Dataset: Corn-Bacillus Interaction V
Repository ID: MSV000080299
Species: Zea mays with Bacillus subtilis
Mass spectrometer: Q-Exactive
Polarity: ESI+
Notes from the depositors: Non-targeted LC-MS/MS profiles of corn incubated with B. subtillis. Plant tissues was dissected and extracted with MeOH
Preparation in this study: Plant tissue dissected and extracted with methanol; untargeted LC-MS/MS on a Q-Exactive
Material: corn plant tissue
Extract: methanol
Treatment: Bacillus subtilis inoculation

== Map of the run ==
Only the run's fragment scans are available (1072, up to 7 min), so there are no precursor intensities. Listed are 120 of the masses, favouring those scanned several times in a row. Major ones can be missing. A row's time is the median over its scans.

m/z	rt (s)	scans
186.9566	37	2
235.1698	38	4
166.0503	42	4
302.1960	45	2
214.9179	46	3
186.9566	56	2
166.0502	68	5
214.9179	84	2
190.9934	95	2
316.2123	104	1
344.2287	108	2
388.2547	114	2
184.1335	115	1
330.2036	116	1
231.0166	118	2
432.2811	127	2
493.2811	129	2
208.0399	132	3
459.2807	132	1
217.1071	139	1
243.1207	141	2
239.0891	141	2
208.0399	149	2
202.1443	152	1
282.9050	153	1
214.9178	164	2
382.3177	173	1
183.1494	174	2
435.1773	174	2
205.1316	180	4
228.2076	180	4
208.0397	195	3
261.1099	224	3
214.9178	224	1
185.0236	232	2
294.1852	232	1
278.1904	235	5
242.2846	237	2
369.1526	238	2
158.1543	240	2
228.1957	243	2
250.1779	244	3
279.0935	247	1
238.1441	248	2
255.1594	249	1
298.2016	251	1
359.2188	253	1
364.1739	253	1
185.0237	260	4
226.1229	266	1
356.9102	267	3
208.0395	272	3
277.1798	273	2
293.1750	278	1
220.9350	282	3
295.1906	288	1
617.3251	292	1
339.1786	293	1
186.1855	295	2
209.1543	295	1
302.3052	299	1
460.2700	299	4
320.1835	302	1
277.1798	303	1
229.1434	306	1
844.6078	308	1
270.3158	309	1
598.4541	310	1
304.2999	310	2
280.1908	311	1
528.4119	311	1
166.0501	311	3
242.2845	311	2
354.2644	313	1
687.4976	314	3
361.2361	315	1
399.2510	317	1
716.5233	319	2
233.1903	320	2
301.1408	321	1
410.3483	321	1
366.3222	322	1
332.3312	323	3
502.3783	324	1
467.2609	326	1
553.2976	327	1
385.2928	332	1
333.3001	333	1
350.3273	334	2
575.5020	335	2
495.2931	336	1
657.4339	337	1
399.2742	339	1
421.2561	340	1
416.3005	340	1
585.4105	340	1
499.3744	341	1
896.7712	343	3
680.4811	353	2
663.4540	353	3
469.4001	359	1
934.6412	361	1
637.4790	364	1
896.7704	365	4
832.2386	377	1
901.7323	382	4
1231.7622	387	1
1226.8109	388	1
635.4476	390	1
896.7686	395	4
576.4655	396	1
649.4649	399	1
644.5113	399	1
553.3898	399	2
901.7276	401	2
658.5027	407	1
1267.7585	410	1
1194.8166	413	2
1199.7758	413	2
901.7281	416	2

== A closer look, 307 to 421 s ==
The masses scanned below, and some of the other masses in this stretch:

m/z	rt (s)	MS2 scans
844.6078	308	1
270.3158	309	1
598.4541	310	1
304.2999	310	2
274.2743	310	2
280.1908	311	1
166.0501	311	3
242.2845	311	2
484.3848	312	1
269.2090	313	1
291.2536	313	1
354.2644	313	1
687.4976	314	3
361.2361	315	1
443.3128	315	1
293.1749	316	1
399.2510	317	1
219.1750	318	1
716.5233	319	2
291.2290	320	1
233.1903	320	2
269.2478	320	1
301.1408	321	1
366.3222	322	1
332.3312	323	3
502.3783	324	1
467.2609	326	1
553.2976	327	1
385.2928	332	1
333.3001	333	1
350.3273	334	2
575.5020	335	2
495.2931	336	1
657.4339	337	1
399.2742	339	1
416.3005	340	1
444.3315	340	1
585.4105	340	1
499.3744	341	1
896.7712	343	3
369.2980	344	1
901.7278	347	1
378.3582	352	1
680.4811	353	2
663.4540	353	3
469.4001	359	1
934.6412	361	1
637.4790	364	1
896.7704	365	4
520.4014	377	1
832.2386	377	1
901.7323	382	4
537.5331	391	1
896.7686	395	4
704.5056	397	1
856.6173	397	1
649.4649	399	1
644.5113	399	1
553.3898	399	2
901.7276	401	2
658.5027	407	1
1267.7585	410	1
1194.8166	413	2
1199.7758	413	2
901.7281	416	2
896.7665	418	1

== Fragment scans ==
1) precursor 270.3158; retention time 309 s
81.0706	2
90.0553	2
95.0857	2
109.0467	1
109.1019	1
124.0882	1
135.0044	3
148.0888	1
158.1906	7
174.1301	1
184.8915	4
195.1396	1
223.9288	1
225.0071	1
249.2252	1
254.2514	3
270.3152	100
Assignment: The ion is C18H40N+. This scan alone may not settle the call.

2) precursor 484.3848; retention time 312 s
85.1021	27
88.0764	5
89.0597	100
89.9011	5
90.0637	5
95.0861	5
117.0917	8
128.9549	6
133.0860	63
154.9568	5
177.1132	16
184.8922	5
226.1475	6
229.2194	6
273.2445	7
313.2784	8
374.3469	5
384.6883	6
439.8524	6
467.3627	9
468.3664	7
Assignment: Tentatively CCCCCCCCCCOCCOCCOCCOCCOCCOCCOCCO or a related isomer (C24H50O8, [M+NH4]+). Likely class: Organooxygen compounds. This scan alone may not settle the call.
Peak formulas, by exact mass: 177.1132 = C8H17O4+; 133.0860 = C6H13O3+; 117.0917 = C6H13O2+; 95.0861 = C7H11+; 89.0597 = C4H9O2+; 85.1021 = C6H13+

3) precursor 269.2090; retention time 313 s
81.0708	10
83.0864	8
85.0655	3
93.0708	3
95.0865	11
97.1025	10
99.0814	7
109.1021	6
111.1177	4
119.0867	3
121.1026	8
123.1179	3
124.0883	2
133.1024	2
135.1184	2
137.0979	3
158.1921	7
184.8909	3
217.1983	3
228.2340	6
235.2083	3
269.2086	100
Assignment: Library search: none. Formula: undetermined.

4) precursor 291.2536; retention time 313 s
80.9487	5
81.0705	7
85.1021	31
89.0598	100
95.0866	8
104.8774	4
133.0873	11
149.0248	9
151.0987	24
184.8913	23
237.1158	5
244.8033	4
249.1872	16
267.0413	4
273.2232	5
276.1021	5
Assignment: Tentatively 2-[2-(2-decoxyethoxy)ethoxy]ethanol, CCCCCCCCCCOCCOCCOCCO or a related isomer (C16H34O4, [M+H]+). Likely class: Organooxygen compounds.
Peak formulas, by exact mass: 95.0866 = C7H11+; 85.1021 = C6H13+; 81.0705 = C6H9+

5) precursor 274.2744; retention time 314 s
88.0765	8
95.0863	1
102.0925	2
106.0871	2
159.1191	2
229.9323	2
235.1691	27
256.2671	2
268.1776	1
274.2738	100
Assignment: The ion is C16H36NO2+.

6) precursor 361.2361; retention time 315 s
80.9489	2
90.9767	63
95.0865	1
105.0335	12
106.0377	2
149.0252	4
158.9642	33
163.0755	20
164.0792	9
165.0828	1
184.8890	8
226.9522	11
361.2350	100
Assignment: Tentative composition C20H34NaO4+. This scan alone may not settle the call.

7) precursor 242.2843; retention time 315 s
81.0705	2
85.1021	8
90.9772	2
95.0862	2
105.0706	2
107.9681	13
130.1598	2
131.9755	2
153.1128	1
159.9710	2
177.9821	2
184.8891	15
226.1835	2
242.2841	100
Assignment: Tentative composition C16H36N+.

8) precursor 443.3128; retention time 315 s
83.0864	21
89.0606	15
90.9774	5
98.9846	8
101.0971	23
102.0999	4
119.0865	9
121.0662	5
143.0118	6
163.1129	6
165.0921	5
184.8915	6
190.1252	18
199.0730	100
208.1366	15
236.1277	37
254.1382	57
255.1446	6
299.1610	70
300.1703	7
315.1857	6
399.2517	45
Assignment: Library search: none. Formula: undetermined.

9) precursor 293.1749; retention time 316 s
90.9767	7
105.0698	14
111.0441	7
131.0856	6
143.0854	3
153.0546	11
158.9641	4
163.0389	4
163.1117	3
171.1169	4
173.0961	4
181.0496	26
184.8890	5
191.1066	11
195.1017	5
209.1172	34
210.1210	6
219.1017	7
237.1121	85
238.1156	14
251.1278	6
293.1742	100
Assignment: C17H25O4+; most likely C17H24O4 as [M+H]+. No structure assigned.
Peak formulas, by exact mass: 293.1742 = C17H25O4+ (precursor); 251.1278 = C14H19O4+; 237.1121 = C13H17O4+; 219.1017 = C13H15O3+; 209.1172 = C12H17O3+; 195.1017 = C11H15O3+; 191.1066 = C12H15O2+; 181.0496 = C9H9O4+; 173.0961 = C12H13O+; 171.1169 = C13H15+; 163.0389 = C9H7O3+; 153.0546 = C8H9O3+; 131.0856 = C10H11+; 111.0441 = C6H7O2+; 105.0698 = C8H9+

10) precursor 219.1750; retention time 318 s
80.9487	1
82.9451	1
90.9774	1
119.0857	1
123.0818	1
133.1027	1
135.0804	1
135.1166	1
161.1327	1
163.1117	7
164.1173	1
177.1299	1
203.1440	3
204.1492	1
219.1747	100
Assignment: C15H23O+; most likely C15H22O as [M+H]+. No structure assigned.
Peak formulas, by exact mass: 219.1747 = C15H23O+ (precursor); 203.1440 = C14H19O+; 163.1117 = C11H15O+; 161.1327 = C12H17+; 135.1166 = C10H15+; 135.0804 = C9H11O+; 119.0857 = C9H11+

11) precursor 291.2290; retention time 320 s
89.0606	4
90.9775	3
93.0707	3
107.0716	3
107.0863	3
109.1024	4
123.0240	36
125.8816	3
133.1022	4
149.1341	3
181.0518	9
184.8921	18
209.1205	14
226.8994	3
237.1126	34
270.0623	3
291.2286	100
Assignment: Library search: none. Formula: undetermined.

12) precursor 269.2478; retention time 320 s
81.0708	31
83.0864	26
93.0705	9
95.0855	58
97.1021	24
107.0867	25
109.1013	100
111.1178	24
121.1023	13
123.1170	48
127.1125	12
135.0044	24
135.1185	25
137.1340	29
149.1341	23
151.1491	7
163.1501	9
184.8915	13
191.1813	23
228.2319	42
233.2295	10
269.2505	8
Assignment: C17H33O2+; most likely C17H32O2 as [M+H]+. No structure assigned.
Peak formulas, by exact mass: 269.2505 = C17H33O2+ (precursor); 151.1491 = C11H19+; 127.1125 = C8H15O+; 123.1170 = C9H15+; 121.1023 = C9H13+; 111.1178 = C8H15+; 109.1013 = C8H13+; 107.0867 = C8H11+; 97.1021 = C7H13+; 95.0855 = C7H11+; 93.0705 = C7H9+; 83.0864 = C6H11+; 81.0708 = C6H9+

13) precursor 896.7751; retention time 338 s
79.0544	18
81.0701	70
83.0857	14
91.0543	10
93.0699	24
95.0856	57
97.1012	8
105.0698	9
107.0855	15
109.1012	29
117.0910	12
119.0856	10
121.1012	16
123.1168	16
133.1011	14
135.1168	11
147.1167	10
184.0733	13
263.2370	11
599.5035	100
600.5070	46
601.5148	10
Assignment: triacylglycerol; TG 54:6; C57H98O6; [M+NH4]+.
Peak formulas, by exact mass: 599.5035 = C39H67O4+; 263.2370 = C18H31O+; 147.1167 = C11H15+; 135.1168 = C10H15+; 133.1011 = C10H13+; 123.1168 = C9H15+; 121.1012 = C9H13+; 119.0856 = C9H11+; 117.0910 = C6H13O2+; 109.1012 = C8H13+; 107.0855 = C8H11+; 105.0698 = C8H9+; 97.1012 = C7H13+; 95.0856 = C7H11+; 93.0699 = C7H9+; 91.0543 = C7H7+; 83.0857 = C6H11+; 81.0701 = C6H9+; 79.0544 = C6H7+

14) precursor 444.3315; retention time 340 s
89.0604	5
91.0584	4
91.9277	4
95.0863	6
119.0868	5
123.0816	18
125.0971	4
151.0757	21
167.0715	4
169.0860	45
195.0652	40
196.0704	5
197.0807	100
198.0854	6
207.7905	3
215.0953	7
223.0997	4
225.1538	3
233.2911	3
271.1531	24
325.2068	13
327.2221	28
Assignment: Tentative composition C24H46NO6+.
Peak formulas, by exact mass: 271.1531 = C14H23O5+; 197.0807 = C10H13O4+; 195.0652 = C10H11O4+; 169.0860 = C9H13O3+; 167.0715 = C9H11O3+; 151.0757 = C9H11O2+; 123.0816 = C8H11O+; 95.0863 = C7H11+

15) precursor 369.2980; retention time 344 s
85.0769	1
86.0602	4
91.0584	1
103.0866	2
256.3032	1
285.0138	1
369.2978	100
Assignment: The ion is C20H42NaO4+. Another ion of the same compound would help confirm this.

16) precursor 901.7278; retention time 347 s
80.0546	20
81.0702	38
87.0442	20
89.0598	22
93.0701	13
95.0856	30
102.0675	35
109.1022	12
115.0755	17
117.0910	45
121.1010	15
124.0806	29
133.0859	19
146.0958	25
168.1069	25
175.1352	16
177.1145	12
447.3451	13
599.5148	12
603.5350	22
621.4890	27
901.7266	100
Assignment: Appears at about the same time as scan 13, and together they fit one molecule, C57H98O6, as [M+NH4]+ there and [M+Na]+ here. So this ion is probably C57H98NaO6+.
Peak formulas, by exact mass: 901.7266 = C57H98NaO6+ (precursor); 121.1010 = C9H13+; 117.0910 = C6H13O2+; 115.0755 = C6H11O2+; 109.1022 = C8H13+; 95.0856 = C7H11+; 93.0701 = C7H9+; 87.0442 = C4H7O2+; 81.0702 = C6H9+

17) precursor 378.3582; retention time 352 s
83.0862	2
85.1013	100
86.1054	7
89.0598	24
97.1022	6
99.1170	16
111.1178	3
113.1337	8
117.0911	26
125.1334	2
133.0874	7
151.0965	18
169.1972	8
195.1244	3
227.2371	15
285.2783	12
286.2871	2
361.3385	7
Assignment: Tentatively 1-[1-(1-dodecoxypropan-2-yloxy)propan-2-yloxy]propan-2-ol, CCCCCCCCCCCCOCC(C)OCC(C)OCC(C)O or a related isomer (C21H44O4, [M+NH4]+). Likely class: Organooxygen compounds.
Peak formulas, by exact mass: 285.2783 = C18H37O2+; 151.0965 = C6H15O4+; 117.0911 = C6H13O2+; 113.1337 = C8H17+; 99.1170 = C7H15+; 97.1022 = C7H13+; 85.1013 = C6H13+

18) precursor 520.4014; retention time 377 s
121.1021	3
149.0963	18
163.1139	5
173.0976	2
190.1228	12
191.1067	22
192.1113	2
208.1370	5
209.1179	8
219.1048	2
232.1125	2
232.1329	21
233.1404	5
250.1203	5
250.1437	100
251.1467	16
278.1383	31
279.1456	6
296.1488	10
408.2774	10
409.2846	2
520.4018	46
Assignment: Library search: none. Tentative formulas, best first: C31H54NO5+ 0.66. If C31H54NO5+: assigned product ions: 408.2774 C23H38NO5+, 296.1488 C15H22NO5+, 278.1383 C15H20NO4+, 250.1437 C14H20NO3+, 232.1329 C14H18NO2+, 209.1179 C12H17O3+, 191.1067 C12H15O2+, 190.1228 C12H16NO+, 149.0963 C10H13O+.

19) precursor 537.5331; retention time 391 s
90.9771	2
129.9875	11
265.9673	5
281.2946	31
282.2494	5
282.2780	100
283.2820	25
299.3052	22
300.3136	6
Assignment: Tentatively N-[2-(hexadecanoylamino)ethyl]hexadecanamide, CCCCCCCCCCCCCCCC(=O)NCCNC(=O)CCCCCCCCCCCCCCC or a related isomer (C34H68N2O2, [M+H]+). Likely class: Fatty Acyls.
Peak formulas, by exact mass: 299.3052 = C18H39N2O+; 282.2780 = C18H36NO+; 281.2946 = C18H37N2+

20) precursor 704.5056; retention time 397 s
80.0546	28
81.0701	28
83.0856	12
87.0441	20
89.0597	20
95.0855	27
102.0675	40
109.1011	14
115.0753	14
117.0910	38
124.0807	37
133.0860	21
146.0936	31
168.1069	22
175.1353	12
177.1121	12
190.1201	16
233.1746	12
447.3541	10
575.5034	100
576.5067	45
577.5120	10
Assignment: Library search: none. Formula: undetermined.

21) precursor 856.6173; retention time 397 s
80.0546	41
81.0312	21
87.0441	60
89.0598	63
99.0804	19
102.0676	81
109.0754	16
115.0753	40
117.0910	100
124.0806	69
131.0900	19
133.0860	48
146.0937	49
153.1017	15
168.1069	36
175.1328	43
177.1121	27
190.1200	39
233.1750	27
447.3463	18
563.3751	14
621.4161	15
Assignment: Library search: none. Formula: undetermined.

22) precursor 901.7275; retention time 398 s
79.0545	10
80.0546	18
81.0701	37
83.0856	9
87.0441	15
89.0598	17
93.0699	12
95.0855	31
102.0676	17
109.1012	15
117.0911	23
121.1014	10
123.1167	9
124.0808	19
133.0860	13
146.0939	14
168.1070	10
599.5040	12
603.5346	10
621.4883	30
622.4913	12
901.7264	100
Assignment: Tentative composition C57H98NaO6+.
Peak formulas, by exact mass: 901.7264 = C57H98NaO6+ (precursor); 123.1167 = C9H15+; 121.1014 = C9H13+; 117.0911 = C6H13O2+; 109.1012 = C8H13+; 95.0855 = C7H11+; 93.0699 = C7H9+; 87.0441 = C4H7O2+; 83.0856 = C6H11+; 81.0701 = C6H9+; 79.0545 = C6H7+

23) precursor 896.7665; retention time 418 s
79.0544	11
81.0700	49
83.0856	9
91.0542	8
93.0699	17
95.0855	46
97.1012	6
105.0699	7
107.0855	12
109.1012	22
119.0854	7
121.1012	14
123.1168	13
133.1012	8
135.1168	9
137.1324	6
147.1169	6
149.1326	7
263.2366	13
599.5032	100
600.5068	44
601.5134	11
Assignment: [M+NH4]+ of TG 54:6, C57H98O6 (rule-based lipid annotation).
Peak formulas, by exact mass: 599.5032 = C39H67O4+; 263.2366 = C18H31O+; 149.1326 = C11H17+; 147.1169 = C11H15+; 137.1324 = C10H17+; 135.1168 = C10H15+; 133.1012 = C10H13+; 123.1168 = C9H15+; 121.1012 = C9H13+; 119.0854 = C9H11+; 109.1012 = C8H13+; 107.0855 = C8H11+; 105.0699 = C8H9+; 97.1012 = C7H13+; 95.0855 = C7H11+; 93.0699 = C7H9+; 91.0542 = C7H7+; 83.0856 = C6H11+; 81.0700 = C6H9+; 79.0544 = C6H7+

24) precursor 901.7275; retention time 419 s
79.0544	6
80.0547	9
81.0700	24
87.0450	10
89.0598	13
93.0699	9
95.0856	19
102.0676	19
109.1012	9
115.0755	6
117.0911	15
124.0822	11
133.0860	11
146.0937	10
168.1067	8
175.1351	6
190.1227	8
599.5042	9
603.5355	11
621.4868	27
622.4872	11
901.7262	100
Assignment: Appears at about the same time as scan 23, and together they fit one molecule, C57H98O6, as [M+NH4]+ there and [M+Na]+ here. Without that clue: Tentative composition C59H97O6+. This scan alone may not settle the call.
Peak formulas, by exact mass: 901.7262 = C59H97O6+ (precursor); 621.4868 = C41H65O4+; 603.5355 = C39H71O4+; 599.5042 = C39H67O4+; 117.0911 = C6H13O2+; 115.0755 = C6H11O2+; 109.1012 = C8H13+; 95.0856 = C7H11+; 93.0699 = C7H9+; 87.0450 = C4H7O2+; 81.0700 = C6H9+; 79.0544 = C6H7+

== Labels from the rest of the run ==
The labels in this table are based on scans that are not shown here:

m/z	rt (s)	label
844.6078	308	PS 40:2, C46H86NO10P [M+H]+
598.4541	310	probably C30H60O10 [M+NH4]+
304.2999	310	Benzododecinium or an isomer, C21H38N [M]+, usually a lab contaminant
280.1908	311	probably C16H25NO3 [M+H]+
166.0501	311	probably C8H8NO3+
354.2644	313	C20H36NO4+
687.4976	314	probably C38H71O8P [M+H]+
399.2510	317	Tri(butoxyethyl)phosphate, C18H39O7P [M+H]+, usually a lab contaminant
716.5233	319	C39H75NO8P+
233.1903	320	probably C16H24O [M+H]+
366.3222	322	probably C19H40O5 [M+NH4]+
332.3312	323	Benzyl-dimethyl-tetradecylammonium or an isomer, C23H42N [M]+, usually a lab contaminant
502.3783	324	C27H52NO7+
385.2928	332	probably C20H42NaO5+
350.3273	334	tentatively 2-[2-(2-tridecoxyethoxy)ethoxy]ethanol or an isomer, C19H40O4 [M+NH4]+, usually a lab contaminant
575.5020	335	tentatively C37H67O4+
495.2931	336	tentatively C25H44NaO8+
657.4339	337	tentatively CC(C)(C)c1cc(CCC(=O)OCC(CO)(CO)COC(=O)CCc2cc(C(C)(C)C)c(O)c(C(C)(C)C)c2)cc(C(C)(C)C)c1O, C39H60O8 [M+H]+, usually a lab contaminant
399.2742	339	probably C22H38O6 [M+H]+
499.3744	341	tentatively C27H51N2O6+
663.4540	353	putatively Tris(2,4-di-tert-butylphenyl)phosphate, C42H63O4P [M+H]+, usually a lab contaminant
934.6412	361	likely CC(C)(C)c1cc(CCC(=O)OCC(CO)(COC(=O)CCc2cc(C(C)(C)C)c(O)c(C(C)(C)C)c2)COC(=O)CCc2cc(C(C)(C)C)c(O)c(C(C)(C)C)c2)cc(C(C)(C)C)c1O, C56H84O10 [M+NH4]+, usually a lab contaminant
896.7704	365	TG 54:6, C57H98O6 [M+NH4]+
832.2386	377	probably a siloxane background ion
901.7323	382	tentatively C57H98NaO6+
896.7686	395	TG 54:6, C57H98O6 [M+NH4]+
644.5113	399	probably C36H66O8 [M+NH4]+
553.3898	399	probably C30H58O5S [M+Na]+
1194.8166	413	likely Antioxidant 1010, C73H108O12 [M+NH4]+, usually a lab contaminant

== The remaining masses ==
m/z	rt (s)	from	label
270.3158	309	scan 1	probably C18H40N+
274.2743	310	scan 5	probably C16H36NO2+
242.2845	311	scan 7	tentatively C16H36N+
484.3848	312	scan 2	tentatively CCCCCCCCCCOCCOCCOCCOCCOCCOCCOCCO or an isomer, C24H50O8 [M+NH4]+, usually a lab contaminant
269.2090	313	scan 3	unassigned
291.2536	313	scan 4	tentatively 2-[2-(2-decoxyethoxy)ethoxy]ethanol or an isomer, C16H34O4 [M+H]+, usually a lab contaminant
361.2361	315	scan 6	tentatively C20H34NaO4+
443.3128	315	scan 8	unassigned
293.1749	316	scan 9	probably C17H24O4 [M+H]+
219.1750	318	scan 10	probably C15H22O [M+H]+
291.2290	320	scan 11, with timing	probably [M+Na]+ of the molecule that gives 269.2478 (C17H32O2)
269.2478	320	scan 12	probably C17H32O2 [M+H]+
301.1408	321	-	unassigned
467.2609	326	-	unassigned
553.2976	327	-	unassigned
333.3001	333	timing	probably [M+H]+ of the molecule that gives 350.3273 (tentatively 2-[2-(2-tridecoxyethoxy)ethoxy]ethanol or an isomer), usually a lab contaminant
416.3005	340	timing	probably [M+NH4]+ of the molecule that gives 399.2742 (C22H38O6)
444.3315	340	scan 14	tentatively C24H46NO6+
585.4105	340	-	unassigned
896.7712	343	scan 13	TG 54:6, C57H98O6 [M+NH4]+
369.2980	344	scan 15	probably C20H42NaO4+
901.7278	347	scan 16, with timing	probably [M+Na]+ of the molecule that gives 896.7712 (TG 54:6)
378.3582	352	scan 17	tentatively 1-[1-(1-dodecoxypropan-2-yloxy)propan-2-yloxy]propan-2-ol or an isomer, C21H44O4 [M+NH4]+, usually a lab contaminant
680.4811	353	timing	probably [M+NH4]+ of the molecule that gives 663.4540 (putatively Tris(2,4-di-tert-butylphenyl)phosphate), usually a lab contaminant
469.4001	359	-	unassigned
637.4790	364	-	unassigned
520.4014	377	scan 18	unassigned
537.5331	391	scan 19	tentatively N-[2-(hexadecanoylamino)ethyl]hexadecanamide or an isomer, C34H68N2O2 [M+H]+, usually a lab contaminant
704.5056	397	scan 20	unassigned
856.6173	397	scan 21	unassigned
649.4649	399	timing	probably [M+Na]+ of the molecule that gives 644.5113 (C36H66O8)
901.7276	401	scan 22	tentatively C57H98NaO6+
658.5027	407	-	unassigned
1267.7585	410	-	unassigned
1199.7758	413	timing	probably [M+Na]+ of the molecule that gives 1194.8166 (likely Antioxidant 1010), usually a lab contaminant
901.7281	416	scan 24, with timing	tentatively C59H97O6+, though it may just be [M+Na]+ of the molecule that gives 896.7665 (TG 54:6)
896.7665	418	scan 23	TG 54:6, C57H98O6 [M+NH4]+

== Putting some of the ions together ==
- At 320 s, 2 masses probably come from one molecule, C17H32O2: 269.2478 [M+H]+ and 291.2290 [M+Na]+.
- At 334 s, 2 masses probably come from one molecule, tentatively 2-[2-(2-tridecoxyethoxy)ethoxy]ethanol or an isomer (C19H40O4), usually a lab contaminant: 350.3273 [M+NH4]+ and 333.3001 [M+H]+.
- At 339 s, 2 masses probably come from one molecule, C22H38O6: 399.2742 [M+H]+ and 416.3005 [M+NH4]+.
- At 343 s, 2 masses probably come from one molecule, TG 54:6 (C57H98O6): 896.7712 [M+NH4]+ and 901.7278 [M+Na]+.
- At 353 s, 2 masses probably come from one molecule, putatively Tris(2,4-di-tert-butylphenyl)phosphate (C42H63O4P), usually a lab contaminant: 663.4540 [M+H]+ and 680.4811 [M+NH4]+.
- At 399 s, 2 masses probably come from one molecule, C36H66O8: 644.5113 [M+NH4]+ and 649.4649 [M+Na]+.
- At 413 s, 2 masses probably come from one molecule, likely Antioxidant 1010 (C73H108O12), usually a lab contaminant: 1194.8166 [M+NH4]+ and 1199.7758 [M+Na]+.